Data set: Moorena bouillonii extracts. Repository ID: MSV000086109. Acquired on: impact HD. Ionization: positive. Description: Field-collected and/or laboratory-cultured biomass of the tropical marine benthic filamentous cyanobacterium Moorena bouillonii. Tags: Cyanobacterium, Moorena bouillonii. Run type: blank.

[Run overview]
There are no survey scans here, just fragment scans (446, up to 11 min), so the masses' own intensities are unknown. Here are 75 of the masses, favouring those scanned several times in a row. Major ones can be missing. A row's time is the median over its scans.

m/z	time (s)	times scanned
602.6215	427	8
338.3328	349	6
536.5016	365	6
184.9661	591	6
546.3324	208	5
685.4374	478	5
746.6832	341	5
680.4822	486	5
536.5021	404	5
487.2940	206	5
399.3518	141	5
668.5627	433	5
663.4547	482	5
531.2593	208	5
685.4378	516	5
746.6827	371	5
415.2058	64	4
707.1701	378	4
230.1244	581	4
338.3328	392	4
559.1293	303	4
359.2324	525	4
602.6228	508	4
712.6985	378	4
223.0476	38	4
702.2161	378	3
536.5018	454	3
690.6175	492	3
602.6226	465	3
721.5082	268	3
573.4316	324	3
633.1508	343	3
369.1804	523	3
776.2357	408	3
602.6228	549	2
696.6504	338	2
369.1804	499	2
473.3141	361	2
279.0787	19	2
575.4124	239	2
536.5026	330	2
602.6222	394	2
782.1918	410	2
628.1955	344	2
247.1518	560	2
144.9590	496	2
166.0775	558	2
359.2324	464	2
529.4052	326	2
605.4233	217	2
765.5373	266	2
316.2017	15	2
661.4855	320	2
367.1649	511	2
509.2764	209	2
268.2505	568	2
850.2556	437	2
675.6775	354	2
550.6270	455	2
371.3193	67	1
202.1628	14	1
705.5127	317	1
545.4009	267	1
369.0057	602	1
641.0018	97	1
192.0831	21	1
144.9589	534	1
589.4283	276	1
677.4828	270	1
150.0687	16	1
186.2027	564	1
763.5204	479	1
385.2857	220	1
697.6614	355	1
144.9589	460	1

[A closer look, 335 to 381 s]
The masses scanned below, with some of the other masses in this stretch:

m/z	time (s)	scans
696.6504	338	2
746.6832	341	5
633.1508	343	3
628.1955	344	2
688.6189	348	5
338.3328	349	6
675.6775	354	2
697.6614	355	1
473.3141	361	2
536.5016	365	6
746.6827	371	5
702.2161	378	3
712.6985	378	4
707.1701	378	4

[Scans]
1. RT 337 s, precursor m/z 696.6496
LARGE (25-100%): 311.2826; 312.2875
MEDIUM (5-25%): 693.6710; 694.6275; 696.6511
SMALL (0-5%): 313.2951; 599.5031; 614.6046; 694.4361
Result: Best ion formula, uncertain: C43H86NO5+. This scan alone may not settle the call.
Structure candidates for C43H85NO5 [M+H]+, most likely first: Halyminine, CCCCCCCCCCCCCCC(O)C(O)C(O)C(CO)NC(=O)CCCCC1CCCCCCCCCCCCCCCCCC1 0.08; CCCCCCCCCC=CCCCC(O)C(O)CC(CO)NC(=O)C(O)CCCCCCCCCCCCCCCCCCCCCC 0.03; other 0.89

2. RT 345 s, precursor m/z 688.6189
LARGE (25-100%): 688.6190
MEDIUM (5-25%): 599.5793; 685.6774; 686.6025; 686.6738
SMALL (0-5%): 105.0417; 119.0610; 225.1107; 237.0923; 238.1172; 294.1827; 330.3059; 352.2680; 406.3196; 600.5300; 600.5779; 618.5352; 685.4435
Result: Likely inorganic or metal-containing ion.

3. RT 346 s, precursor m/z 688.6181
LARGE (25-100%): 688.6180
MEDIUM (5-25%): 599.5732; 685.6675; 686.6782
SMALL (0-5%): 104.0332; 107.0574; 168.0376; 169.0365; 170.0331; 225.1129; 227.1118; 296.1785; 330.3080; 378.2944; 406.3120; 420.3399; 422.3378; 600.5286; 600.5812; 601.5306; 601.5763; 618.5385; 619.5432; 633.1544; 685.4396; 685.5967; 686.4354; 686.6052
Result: Likely inorganic or metal-containing ion. This scan alone may not settle the call.

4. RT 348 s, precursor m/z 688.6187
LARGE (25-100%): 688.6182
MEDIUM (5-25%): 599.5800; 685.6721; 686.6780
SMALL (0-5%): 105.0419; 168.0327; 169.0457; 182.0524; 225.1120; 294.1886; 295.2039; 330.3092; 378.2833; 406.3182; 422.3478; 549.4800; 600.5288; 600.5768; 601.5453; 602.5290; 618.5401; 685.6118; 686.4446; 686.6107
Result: Likely inorganic or metal-containing ion.

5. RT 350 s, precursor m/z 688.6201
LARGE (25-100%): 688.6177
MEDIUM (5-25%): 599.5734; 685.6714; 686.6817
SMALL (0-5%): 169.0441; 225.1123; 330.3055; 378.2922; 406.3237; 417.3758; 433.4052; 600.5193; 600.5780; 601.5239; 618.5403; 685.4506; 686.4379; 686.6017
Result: Likely inorganic or metal-containing ion.

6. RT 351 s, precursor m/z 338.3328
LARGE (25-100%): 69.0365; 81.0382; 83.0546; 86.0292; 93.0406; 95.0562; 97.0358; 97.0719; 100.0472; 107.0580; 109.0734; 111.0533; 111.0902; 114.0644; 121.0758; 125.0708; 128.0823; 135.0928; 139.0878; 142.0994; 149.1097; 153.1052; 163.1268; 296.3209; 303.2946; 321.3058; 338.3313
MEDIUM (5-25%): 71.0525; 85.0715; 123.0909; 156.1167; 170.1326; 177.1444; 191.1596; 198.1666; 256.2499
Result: Losses from the precursor: NH3 to 321.3058, H2O + NH3 to 303.2946, C2H2O to 296.3209. Low-mass fragments fit 125.0708 C6H9N2O+, 121.0758 C7H9N2+.

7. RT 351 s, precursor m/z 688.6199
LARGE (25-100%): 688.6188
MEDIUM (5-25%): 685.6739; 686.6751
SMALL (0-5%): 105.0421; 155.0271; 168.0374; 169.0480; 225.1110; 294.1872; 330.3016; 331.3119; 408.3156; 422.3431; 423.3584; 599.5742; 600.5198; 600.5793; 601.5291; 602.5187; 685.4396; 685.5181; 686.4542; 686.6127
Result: Likely inorganic or metal-containing ion. This scan alone may not settle the call.

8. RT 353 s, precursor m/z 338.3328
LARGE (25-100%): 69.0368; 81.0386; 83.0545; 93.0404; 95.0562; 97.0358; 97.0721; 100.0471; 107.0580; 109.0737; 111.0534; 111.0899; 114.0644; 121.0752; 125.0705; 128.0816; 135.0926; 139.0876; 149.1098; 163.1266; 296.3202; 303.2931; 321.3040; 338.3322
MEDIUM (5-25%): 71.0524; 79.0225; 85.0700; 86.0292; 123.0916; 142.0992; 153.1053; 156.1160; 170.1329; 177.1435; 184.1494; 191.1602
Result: Low-mass fragments fit 128.0816 C5H10N3O+, 123.0916 C7H11N2+.

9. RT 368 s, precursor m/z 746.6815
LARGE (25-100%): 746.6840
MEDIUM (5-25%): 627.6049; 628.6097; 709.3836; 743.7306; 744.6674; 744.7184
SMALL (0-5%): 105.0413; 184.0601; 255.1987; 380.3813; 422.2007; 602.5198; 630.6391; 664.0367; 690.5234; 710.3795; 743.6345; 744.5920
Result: Best ion formula, uncertain: C51H88NO2+.

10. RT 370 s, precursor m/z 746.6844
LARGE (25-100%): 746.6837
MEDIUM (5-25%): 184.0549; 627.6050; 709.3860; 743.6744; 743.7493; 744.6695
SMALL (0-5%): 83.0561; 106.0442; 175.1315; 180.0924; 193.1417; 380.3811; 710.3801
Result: Best ion formula, uncertain: C51H88NO2+. This scan alone may not settle the call.

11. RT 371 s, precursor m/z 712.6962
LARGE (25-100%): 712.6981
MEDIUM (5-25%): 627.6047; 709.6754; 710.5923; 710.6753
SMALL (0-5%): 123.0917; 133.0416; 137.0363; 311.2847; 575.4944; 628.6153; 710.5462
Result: Best ion formula, uncertain: C48H90NO2+. This scan alone may not settle the call.

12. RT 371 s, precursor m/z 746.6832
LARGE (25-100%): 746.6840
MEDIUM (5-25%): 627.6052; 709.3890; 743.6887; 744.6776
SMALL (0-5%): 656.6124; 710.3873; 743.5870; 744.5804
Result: Best ion formula, uncertain: C51H88NO2+. This scan alone may not settle the call.

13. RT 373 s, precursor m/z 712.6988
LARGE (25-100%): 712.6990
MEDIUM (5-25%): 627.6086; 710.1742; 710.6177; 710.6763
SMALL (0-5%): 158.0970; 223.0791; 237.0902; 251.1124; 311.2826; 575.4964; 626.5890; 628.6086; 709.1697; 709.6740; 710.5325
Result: Best ion formula, uncertain: C48H90NO2+. This scan alone may not settle the call.

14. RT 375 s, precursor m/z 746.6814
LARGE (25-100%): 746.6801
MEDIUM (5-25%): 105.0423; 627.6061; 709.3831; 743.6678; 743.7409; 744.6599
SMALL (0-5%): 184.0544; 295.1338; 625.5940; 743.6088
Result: Best ion formula, uncertain: C51H88NO2+. This scan alone may not settle the call.

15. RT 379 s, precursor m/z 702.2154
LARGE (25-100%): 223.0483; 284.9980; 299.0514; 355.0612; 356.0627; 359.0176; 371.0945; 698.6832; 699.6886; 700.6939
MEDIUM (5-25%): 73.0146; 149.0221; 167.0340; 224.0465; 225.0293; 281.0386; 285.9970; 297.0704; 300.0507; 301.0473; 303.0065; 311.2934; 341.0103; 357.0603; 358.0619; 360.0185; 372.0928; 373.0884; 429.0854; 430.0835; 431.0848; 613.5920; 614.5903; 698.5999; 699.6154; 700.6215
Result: Candidate ion formulas, none certain: C32H36N3O15+ 0.13.

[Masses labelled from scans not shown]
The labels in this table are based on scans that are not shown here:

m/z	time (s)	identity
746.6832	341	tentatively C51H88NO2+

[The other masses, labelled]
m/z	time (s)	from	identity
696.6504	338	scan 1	tentatively C43H86NO5+
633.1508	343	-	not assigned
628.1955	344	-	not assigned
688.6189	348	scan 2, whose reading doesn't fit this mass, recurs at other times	not assigned (perhaps background, or a peak's tail)
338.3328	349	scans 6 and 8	not assigned
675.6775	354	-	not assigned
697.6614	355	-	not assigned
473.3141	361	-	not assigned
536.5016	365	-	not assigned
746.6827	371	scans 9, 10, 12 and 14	tentatively C51H88NO2+
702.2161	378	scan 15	not assigned
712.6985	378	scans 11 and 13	tentatively C48H90NO2+
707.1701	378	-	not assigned